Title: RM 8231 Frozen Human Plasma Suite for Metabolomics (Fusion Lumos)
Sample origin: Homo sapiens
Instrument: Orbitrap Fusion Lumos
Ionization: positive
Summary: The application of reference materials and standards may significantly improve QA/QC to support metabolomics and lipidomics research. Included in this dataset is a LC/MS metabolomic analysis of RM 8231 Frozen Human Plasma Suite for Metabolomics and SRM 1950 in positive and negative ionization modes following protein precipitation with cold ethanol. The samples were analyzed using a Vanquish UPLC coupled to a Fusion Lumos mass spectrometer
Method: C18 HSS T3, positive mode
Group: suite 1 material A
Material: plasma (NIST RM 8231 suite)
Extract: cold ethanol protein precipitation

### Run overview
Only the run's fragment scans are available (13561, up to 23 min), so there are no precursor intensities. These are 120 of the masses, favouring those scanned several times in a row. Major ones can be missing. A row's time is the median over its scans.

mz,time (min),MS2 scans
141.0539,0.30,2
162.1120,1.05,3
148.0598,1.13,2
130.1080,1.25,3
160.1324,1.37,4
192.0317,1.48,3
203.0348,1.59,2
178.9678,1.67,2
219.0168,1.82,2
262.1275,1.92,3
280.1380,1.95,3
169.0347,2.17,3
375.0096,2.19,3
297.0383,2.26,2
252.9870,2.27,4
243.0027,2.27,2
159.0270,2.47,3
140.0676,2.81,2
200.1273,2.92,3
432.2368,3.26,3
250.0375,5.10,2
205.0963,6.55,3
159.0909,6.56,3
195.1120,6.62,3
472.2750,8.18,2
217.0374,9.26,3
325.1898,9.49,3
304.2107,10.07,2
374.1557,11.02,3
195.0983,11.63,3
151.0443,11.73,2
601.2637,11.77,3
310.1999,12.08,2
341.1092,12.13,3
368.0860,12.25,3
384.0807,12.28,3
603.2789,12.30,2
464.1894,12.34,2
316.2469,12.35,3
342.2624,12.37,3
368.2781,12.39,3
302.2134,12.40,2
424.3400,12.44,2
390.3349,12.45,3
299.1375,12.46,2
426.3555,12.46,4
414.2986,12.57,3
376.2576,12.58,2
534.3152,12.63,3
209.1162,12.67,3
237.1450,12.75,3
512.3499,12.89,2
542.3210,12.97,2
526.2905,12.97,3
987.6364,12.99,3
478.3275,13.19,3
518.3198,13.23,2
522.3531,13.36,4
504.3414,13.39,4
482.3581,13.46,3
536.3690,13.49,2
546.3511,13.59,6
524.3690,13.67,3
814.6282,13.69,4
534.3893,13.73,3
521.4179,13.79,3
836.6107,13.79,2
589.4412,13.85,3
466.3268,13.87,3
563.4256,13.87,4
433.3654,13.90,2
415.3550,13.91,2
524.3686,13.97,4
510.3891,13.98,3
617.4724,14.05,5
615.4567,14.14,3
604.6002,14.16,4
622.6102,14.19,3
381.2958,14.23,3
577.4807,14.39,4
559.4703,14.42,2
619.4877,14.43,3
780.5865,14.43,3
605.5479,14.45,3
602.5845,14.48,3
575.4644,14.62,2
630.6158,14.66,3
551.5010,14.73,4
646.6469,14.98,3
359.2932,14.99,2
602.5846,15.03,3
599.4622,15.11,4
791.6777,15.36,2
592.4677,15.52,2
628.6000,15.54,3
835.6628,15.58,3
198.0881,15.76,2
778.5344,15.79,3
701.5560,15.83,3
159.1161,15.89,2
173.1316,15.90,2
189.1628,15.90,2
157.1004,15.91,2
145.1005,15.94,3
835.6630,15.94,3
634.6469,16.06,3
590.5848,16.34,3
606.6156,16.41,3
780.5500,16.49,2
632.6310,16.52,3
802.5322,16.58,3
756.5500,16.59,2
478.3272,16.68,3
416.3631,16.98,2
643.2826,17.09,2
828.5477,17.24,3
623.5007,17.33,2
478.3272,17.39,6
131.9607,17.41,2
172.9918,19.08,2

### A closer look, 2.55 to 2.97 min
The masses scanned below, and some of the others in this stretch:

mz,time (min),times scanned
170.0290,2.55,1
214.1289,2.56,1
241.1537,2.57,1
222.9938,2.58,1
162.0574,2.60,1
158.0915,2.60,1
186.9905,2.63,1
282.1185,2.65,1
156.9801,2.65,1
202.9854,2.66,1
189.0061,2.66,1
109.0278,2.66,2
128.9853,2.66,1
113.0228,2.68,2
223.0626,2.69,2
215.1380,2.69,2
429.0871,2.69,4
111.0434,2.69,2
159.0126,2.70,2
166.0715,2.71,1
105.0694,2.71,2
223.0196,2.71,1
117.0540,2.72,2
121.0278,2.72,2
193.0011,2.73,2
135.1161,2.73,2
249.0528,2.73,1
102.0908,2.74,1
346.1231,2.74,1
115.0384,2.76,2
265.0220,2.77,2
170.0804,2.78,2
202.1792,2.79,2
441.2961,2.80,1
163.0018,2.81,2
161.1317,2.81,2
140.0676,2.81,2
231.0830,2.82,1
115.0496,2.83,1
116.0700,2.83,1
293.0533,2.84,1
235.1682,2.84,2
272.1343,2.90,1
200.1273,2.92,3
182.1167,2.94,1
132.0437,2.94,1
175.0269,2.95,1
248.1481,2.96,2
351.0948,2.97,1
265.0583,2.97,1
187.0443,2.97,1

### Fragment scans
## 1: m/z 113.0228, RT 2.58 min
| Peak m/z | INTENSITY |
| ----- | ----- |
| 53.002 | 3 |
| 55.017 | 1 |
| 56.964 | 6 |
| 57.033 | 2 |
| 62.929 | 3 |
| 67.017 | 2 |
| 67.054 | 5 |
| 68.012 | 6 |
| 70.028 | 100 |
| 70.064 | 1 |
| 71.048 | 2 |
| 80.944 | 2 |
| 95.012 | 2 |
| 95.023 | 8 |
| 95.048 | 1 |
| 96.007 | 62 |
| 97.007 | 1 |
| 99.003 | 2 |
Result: Best ion formula, uncertain: C5H5O3+. Much of the strong signal is not assigned to this ion.

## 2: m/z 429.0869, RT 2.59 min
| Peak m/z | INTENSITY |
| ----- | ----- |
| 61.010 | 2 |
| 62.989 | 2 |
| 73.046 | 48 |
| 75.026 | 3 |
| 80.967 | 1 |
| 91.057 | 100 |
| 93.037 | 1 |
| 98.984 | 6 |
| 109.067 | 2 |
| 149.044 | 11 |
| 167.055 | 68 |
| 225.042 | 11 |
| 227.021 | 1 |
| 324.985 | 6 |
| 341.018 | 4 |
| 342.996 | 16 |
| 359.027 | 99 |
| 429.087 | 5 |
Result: Likely siloxane background ion. Confidence 0.95.

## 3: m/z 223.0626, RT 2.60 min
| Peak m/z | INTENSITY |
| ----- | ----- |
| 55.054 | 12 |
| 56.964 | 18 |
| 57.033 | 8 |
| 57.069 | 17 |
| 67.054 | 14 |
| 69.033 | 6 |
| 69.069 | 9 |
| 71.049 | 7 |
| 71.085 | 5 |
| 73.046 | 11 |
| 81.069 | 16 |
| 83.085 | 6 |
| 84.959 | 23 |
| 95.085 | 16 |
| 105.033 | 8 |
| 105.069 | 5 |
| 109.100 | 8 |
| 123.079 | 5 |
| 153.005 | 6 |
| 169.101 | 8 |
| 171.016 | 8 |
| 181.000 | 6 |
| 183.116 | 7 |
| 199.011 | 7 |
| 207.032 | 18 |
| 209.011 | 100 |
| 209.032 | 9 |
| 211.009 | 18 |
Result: Low-mass fragments fit 95.085 C7H11+, 83.085 C6H11+, 81.069 C6H9+, 71.049 C4H7O+, 69.069 C5H9+, 69.033 C4H5O+, 67.054 C5H7+, 57.069 C4H9+, 57.033 C3H5O+, 55.054 C4H7+.

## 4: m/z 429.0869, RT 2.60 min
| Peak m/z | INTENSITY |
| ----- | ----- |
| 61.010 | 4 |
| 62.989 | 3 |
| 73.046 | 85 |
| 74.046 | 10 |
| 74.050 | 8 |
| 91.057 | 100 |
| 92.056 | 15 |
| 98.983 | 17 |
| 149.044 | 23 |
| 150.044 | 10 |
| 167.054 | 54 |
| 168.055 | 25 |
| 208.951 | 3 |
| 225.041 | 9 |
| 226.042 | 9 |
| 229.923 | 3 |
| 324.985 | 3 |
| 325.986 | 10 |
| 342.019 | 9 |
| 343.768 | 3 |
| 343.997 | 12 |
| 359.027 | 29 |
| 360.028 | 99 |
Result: Likely siloxane background ion. A better scan would help confirm this. Confidence 0.93.

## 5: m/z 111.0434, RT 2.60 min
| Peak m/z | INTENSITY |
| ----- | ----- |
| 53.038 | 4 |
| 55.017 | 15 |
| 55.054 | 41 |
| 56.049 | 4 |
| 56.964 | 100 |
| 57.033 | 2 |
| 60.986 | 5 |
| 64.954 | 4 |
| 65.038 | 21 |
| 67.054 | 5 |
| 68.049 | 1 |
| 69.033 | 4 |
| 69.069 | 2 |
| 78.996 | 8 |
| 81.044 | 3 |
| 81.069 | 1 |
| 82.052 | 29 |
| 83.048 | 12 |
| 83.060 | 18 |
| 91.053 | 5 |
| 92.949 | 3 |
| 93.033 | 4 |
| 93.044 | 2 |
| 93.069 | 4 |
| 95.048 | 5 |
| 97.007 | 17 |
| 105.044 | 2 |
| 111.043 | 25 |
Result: Ion C6H7O2+, likely [M+H]+ of C6H6O2; structure open. Much of the strong signal is not assigned to this ion.

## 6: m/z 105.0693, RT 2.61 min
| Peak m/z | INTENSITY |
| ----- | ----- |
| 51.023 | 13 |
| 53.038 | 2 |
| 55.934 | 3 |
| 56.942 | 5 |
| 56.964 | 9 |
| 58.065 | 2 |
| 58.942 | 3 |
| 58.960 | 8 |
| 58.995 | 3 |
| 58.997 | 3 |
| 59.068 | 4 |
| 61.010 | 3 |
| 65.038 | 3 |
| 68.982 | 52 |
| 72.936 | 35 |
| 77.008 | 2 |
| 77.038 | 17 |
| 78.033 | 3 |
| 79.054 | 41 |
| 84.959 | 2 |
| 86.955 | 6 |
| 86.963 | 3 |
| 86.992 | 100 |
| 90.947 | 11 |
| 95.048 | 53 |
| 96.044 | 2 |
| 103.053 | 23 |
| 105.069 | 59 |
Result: Best ion formula, uncertain: C8H9+. Possibly formed in the source.

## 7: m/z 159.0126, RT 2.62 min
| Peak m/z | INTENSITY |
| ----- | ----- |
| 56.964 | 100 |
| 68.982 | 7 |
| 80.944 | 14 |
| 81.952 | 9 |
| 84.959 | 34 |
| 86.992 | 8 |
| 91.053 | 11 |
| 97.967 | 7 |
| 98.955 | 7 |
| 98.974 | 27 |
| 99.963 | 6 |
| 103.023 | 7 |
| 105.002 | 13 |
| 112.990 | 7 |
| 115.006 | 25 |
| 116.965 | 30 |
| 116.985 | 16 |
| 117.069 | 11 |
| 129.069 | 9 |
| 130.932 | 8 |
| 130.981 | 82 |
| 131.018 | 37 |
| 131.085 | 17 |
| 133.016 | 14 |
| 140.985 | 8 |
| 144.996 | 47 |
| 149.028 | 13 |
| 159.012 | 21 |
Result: Neutral losses: CO to 131.018, C2H4 to 130.981, C3H6 to 116.965.

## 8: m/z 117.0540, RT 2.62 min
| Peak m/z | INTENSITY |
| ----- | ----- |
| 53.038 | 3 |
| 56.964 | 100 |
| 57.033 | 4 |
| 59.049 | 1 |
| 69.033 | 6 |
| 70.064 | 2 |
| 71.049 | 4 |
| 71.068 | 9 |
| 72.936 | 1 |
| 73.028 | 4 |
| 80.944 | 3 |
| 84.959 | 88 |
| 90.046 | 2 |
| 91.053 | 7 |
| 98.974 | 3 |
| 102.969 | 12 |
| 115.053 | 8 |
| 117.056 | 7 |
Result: Best ion formula, uncertain: C5H9O3+. The call may need more than this one scan. Much of the strong signal is not assigned to this ion.

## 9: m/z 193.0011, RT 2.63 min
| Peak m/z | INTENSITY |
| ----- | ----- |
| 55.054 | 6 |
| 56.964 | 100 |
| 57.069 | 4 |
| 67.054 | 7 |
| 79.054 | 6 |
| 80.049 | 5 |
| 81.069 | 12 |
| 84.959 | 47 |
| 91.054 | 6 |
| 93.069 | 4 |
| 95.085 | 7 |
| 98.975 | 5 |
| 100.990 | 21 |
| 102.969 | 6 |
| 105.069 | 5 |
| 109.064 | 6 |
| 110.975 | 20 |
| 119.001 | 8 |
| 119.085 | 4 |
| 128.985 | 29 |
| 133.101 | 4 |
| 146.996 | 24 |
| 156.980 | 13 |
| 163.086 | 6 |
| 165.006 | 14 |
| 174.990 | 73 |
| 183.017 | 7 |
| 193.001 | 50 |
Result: Probably not a sample metabolite as such: calcium adduct ion, CaC4H9O6+. Confidence 0.77.

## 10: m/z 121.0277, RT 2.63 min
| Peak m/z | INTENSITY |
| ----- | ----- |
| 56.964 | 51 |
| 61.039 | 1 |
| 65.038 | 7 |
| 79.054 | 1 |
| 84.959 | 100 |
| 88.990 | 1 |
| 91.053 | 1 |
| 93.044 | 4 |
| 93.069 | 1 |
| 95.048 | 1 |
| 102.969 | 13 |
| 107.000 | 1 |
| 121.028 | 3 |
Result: Probably not a sample metabolite as such: calcium adduct ion, CaCH9N2O2+. Confidence 0.88.

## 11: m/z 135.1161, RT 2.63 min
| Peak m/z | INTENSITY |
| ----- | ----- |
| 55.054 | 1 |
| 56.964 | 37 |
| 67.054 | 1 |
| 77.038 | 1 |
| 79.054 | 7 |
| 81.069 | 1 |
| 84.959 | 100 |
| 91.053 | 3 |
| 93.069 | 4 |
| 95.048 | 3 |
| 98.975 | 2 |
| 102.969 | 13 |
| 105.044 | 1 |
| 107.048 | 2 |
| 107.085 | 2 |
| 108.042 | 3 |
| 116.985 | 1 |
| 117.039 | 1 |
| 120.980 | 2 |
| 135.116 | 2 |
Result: Best ion formula, uncertain: C10H15+. Another ion of the same compound would help confirm this. Much of the strong signal is not assigned to this ion.

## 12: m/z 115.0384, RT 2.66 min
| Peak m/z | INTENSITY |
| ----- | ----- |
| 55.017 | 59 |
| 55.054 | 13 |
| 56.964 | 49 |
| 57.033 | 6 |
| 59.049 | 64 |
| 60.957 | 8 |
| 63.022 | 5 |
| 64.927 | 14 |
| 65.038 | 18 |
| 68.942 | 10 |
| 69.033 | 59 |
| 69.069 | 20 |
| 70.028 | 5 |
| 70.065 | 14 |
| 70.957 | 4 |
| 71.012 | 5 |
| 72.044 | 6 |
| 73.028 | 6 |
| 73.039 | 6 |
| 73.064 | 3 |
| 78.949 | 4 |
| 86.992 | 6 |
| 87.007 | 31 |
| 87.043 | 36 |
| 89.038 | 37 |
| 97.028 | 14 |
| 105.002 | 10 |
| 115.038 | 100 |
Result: Neutral losses: CO to 87.043, C2H4 to 87.007, CH2O2 to 69.033, C2H4O2 to 55.017. Low-mass fragments fit 97.028 C5H5O2+, 87.043 C4H7O2+, 87.007 C3H3O3+, 73.039 C2H5N2O+, 73.028 C3H5O2+, 71.012 C3H3O2+, 70.028 C3H4NO+, 69.033 C4H5O+, 65.038 C5H5+, 63.022 C5H3+, 59.049 C3H7O+, 57.033 C3H5O+, 55.054 C4H7+, 55.017 C3H3O+.

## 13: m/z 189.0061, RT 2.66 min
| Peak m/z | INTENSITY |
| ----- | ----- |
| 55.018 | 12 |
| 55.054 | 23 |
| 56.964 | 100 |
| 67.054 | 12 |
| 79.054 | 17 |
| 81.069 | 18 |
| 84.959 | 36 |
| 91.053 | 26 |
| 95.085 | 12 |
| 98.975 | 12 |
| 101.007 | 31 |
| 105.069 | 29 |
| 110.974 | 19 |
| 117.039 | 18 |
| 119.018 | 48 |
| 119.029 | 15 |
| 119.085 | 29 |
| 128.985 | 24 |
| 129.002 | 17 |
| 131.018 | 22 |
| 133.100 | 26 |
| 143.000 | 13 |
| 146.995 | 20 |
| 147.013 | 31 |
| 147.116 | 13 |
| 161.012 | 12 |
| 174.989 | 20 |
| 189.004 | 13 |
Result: Neutral losses: C2H2O to 146.995, CH2O2 to 143.000, C2H4O2 to 128.985, C5H8O4 to 56.964. Low-mass fragments fit 55.018 C3H3O+.

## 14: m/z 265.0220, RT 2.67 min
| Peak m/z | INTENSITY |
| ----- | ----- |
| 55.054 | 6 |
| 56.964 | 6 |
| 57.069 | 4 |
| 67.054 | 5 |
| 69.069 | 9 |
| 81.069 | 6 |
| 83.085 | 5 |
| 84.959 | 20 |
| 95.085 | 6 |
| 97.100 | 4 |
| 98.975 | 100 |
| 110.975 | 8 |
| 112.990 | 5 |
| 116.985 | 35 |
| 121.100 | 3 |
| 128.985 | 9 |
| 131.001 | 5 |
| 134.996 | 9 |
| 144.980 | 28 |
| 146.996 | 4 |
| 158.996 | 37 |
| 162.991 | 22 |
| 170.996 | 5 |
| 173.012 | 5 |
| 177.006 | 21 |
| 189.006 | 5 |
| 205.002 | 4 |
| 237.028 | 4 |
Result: Probably not a sample metabolite as such: calcium adduct ion, CaC7H13O8+. A better scan would help confirm this. Confidence 0.80.

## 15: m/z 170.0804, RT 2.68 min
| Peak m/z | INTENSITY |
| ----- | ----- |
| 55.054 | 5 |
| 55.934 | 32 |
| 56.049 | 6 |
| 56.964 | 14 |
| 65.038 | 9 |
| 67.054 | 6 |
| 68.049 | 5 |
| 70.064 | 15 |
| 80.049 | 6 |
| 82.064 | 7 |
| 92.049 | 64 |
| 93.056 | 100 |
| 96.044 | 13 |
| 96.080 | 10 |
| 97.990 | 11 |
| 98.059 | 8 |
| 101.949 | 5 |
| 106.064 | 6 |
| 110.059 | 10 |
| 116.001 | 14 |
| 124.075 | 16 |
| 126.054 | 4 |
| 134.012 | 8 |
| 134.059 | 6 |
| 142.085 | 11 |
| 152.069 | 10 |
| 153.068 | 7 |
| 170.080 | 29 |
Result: Ion C8H12NO3+, likely [M+H]+ of C8H11NO3; structure open. Confidence 0.71.
Chance of each structure for C8H11NO3 [M+H]+: 0.12 pyridoxine, Cc1ncc(CO)c(CO)c1O; 0.06 2-hydroxy-1-[1-(2-hydroxyethyl)pyrrol-2-yl]ethanone, O=C(CO)c1cccn1CCO; 0.04 7-(hydroxymethyl)-2,3-dihydro-1H-pyrrolizine-1,2-diol, OCc1ccn2c1C(O)C(O)C2; 0.78 other
Assigned peaks: 55.054: C4H7+; 56.049: C3H6N+; 65.038: C5H5+; 67.054: C5H7+; 68.049: C4H6N+; 70.064: C4H8N+; 80.049: C5H6N+ (loss of C3H6O3); 82.064: C5H8N+ (loss of C3H4O3); 92.049: C6H6N+ (loss of C2H6O3); 93.056: C6H7N+•; 96.044: C5H6NO+ (loss of C3H6O2); 96.080: C6H10N+ (loss of C2H2O3); 98.059: C5H8NO+ (loss of C3H4O2); 106.064: C7H8N+ (loss of CH2O2 + H2O); 110.059: C6H8NO+ (loss of C2H4O2); 124.075: C7H10NO+ (loss of CH2O2); 126.054: C6H8NO2+ (loss of C2H4O); 134.059: C8H8NO+ (loss of 2 H2O); 142.085: C7H12NO2+ (loss of CO); 152.069: C8H10NO2+ (loss of H2O); 170.080: C8H12NO3+ (precursor)

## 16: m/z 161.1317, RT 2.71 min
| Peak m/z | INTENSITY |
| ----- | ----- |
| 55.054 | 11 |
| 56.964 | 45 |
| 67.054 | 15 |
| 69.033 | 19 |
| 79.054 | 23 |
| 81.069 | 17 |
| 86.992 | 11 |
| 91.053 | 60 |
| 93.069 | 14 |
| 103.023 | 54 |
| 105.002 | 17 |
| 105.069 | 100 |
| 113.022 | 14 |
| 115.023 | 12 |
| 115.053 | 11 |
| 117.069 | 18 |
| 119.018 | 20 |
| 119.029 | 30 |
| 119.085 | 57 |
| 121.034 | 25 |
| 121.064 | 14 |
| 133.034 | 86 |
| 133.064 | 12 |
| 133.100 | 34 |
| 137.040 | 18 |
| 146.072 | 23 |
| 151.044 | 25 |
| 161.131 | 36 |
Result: Ion formula C12H17+; adduct and structure open.

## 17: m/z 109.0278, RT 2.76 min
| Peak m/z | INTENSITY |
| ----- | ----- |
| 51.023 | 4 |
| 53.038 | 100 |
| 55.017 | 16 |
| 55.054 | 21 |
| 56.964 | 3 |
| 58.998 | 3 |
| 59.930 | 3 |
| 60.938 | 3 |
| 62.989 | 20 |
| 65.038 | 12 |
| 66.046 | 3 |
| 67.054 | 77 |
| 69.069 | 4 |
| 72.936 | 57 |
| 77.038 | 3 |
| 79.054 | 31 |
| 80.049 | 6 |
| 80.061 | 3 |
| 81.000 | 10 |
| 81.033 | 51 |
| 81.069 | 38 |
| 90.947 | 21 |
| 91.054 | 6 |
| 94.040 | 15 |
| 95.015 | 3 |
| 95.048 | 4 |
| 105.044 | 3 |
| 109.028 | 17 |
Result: Best ion formula, uncertain: C6H5O2+. Much of the strong signal is not assigned to this ion.

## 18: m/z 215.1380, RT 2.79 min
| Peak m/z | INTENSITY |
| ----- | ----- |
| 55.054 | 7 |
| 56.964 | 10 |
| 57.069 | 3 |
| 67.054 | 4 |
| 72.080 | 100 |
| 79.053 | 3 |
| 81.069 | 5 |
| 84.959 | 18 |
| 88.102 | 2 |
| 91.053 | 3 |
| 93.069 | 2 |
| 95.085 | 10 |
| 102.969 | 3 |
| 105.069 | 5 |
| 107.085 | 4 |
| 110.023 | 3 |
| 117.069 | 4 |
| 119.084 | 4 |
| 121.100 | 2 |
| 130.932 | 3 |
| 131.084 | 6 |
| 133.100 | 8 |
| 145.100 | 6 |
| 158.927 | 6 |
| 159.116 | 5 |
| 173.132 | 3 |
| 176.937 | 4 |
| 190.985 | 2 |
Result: Ion C10H19N2O3+, likely [M+H]+ of C10H18N2O3; structure open. A better scan would help confirm this. Confidence 0.75.
Assigned peaks: 55.054: C4H7+; 67.054: C5H7+; 72.080: C4H10N+; 81.069: C6H9+; 95.085: C7H11+; 105.069: C8H9+; 107.085: C8H11+; 117.069: C9H9+; 119.084: C9H11+

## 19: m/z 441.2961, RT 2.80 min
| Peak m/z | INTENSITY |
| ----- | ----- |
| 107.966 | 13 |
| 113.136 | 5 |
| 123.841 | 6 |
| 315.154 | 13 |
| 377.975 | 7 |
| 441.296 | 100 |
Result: Best ion formula, uncertain: C26H42NaO4+.

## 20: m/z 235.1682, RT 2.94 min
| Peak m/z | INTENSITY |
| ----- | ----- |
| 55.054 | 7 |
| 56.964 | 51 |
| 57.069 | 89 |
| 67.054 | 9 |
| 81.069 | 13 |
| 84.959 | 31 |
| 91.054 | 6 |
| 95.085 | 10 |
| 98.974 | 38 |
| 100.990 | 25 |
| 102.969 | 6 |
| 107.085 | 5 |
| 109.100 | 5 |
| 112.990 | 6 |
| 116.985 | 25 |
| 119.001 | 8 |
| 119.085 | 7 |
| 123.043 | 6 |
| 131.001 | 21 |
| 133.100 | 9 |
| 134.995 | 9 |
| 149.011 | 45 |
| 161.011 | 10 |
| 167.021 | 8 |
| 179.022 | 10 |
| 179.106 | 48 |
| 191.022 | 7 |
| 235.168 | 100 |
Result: Ion C15H23O2+, likely [M+H]+ of C15H22O2; structure open.

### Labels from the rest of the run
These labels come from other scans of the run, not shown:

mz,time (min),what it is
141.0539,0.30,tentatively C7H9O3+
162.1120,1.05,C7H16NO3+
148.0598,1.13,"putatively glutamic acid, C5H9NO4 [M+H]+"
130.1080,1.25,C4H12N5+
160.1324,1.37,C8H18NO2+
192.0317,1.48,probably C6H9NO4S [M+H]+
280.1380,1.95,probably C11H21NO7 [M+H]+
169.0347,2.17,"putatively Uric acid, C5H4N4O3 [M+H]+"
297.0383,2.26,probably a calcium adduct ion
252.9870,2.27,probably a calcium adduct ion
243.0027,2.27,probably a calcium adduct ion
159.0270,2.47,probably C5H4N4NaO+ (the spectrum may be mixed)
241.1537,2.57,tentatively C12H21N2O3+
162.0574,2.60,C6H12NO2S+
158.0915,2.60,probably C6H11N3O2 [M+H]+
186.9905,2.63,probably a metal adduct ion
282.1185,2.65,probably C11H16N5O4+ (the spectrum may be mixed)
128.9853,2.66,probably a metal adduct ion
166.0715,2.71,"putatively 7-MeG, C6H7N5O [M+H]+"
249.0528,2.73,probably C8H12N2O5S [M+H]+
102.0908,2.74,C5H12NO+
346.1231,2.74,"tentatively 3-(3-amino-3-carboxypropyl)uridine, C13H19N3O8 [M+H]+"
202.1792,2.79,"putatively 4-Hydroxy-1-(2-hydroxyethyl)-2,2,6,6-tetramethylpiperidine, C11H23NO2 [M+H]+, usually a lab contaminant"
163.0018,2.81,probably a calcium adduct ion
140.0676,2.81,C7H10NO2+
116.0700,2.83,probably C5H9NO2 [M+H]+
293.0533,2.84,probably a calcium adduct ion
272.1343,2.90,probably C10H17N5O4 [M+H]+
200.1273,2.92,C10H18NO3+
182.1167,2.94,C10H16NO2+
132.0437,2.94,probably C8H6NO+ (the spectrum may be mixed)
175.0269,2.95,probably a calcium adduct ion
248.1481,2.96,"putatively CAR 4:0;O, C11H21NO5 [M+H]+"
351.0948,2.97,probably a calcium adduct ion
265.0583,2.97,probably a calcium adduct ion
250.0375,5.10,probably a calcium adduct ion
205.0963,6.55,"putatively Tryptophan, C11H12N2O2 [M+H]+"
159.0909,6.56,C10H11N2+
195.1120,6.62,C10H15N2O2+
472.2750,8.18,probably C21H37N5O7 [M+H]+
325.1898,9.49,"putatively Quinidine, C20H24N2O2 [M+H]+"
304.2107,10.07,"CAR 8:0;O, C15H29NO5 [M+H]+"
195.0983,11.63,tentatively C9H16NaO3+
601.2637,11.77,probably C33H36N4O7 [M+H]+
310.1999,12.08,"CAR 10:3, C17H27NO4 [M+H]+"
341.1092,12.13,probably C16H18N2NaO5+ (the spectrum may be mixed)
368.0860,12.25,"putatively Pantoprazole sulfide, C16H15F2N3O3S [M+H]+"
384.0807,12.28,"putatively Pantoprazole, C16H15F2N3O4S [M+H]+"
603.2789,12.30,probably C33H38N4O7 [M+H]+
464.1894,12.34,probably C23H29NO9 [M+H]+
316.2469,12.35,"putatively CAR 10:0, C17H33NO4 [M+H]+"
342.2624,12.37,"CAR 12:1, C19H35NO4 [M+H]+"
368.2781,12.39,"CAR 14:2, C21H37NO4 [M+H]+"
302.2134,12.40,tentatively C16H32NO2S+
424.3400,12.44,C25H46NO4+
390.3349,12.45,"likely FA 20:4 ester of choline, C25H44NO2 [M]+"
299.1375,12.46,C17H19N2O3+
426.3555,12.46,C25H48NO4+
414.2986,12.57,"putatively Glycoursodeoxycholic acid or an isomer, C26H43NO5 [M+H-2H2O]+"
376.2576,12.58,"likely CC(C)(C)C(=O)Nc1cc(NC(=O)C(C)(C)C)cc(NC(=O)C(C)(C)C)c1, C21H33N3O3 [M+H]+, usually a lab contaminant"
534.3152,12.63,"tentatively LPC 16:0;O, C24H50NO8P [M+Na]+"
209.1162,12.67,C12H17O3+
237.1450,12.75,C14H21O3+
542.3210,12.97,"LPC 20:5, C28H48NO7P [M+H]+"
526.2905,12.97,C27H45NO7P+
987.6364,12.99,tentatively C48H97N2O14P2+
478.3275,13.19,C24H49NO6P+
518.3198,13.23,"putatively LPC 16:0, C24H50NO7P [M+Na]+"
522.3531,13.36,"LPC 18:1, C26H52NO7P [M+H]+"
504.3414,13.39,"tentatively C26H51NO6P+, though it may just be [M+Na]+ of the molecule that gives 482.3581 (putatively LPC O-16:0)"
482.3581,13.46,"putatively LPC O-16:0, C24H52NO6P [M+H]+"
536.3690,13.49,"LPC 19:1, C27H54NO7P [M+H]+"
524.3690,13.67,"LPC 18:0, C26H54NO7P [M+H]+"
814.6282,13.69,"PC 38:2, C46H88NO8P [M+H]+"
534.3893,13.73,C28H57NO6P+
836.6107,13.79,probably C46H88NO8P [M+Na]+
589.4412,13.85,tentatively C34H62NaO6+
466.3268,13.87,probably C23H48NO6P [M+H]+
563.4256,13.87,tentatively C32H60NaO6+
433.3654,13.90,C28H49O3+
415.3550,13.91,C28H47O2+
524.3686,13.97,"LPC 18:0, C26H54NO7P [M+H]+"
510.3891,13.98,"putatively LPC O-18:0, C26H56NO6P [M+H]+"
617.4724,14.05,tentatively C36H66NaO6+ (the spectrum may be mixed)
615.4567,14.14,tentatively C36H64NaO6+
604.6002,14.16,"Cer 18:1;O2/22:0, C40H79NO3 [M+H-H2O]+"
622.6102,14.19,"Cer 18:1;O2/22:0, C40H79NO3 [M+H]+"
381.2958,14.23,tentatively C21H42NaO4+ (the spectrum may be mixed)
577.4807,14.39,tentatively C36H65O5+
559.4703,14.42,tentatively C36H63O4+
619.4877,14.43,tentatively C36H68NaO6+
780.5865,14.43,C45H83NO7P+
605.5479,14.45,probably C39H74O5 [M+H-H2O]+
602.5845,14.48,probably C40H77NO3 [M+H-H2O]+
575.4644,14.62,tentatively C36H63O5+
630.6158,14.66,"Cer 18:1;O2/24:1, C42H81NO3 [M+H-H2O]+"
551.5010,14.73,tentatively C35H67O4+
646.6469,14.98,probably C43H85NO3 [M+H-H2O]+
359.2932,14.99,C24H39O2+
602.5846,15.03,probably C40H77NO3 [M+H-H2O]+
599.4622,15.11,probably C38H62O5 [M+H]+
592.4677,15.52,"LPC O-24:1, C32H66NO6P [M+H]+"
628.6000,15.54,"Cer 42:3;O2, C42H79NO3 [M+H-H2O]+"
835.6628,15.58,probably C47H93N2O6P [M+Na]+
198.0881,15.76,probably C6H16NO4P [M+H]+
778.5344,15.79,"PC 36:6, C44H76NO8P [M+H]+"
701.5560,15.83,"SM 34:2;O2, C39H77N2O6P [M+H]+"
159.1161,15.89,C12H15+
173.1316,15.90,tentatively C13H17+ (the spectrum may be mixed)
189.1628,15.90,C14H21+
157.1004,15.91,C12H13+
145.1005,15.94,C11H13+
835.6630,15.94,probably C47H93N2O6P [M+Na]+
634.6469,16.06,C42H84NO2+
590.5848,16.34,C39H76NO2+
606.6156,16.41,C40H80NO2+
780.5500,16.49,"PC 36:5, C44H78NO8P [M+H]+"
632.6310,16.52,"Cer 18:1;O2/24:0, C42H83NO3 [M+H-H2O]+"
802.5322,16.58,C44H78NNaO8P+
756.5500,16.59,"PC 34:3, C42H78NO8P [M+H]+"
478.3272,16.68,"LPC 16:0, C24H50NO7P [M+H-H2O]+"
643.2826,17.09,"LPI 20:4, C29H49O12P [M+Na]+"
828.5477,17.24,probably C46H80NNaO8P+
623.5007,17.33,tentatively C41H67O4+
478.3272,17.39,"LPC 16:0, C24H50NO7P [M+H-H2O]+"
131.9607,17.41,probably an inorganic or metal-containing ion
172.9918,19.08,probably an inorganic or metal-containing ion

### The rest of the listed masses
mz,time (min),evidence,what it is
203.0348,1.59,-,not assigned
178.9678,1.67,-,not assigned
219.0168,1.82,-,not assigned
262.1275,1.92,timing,probably [M+H-H2O]+ of the molecule that gives 280.1380 (C11H21NO7)
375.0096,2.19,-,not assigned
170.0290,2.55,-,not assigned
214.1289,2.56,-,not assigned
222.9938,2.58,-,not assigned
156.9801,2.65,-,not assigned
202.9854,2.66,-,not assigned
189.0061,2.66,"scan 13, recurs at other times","not assigned (perhaps background, or a peak's tail)"
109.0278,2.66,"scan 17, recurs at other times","tentatively C6H5O2+ (the spectrum may be mixed) (perhaps background, or a peak's tail)"
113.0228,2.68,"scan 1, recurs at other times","tentatively C5H5O3+ (the spectrum may be mixed) (perhaps background, or a peak's tail)"
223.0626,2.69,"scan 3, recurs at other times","not assigned (perhaps background, or a peak's tail)"
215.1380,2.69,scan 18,probably C10H18N2O3 [M+H]+
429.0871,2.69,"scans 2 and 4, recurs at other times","probably a siloxane background ion (perhaps background, or a peak's tail)"
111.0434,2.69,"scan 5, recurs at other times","probably C6H6O2 [M+H]+ (the spectrum may be mixed) (perhaps background, or a peak's tail)"
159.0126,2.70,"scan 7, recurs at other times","not assigned (perhaps background, or a peak's tail)"
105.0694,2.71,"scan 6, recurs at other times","tentatively C8H9+ (perhaps background, or a peak's tail)"
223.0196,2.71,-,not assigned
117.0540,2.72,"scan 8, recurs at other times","tentatively C5H9O3+ (the spectrum may be mixed) (perhaps background, or a peak's tail)"
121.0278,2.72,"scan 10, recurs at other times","probably a calcium adduct ion (perhaps background, or a peak's tail)"
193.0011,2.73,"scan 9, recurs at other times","probably a calcium adduct ion (perhaps background, or a peak's tail)"
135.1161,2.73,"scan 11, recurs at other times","tentatively C10H15+ (the spectrum may be mixed) (perhaps background, or a peak's tail)"
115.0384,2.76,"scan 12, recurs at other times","not assigned (perhaps background, or a peak's tail)"
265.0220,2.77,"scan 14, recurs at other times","probably a calcium adduct ion (perhaps background, or a peak's tail)"
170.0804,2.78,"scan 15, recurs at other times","probably C8H11NO3 [M+H]+ (perhaps background, or a peak's tail)"
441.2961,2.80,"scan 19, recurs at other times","tentatively C26H42NaO4+ (perhaps background, or a peak's tail)"
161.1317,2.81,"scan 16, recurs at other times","probably C12H17+ (perhaps background, or a peak's tail)"
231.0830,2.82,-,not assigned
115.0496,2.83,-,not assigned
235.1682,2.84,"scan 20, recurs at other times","probably C15H22O2 [M+H]+ (perhaps background, or a peak's tail)"
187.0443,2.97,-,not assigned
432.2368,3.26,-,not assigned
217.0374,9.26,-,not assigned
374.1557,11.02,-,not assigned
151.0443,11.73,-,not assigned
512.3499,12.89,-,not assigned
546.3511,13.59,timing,probably [M+Na]+ of the molecule that gives 524.3690 (LPC 18:0)
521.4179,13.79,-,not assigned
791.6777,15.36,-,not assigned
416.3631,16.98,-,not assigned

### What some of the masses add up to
- At 1.95 min, 2 masses probably come from one molecule, C11H21NO7: 280.1380 [M+H]+ and 262.1275 [M+H-H2O]+.
- At 13.67 min, 2 masses probably come from one molecule, LPC 18:0 (C26H54NO7P): 524.3690 [M+H]+ and 546.3511 [M+Na]+.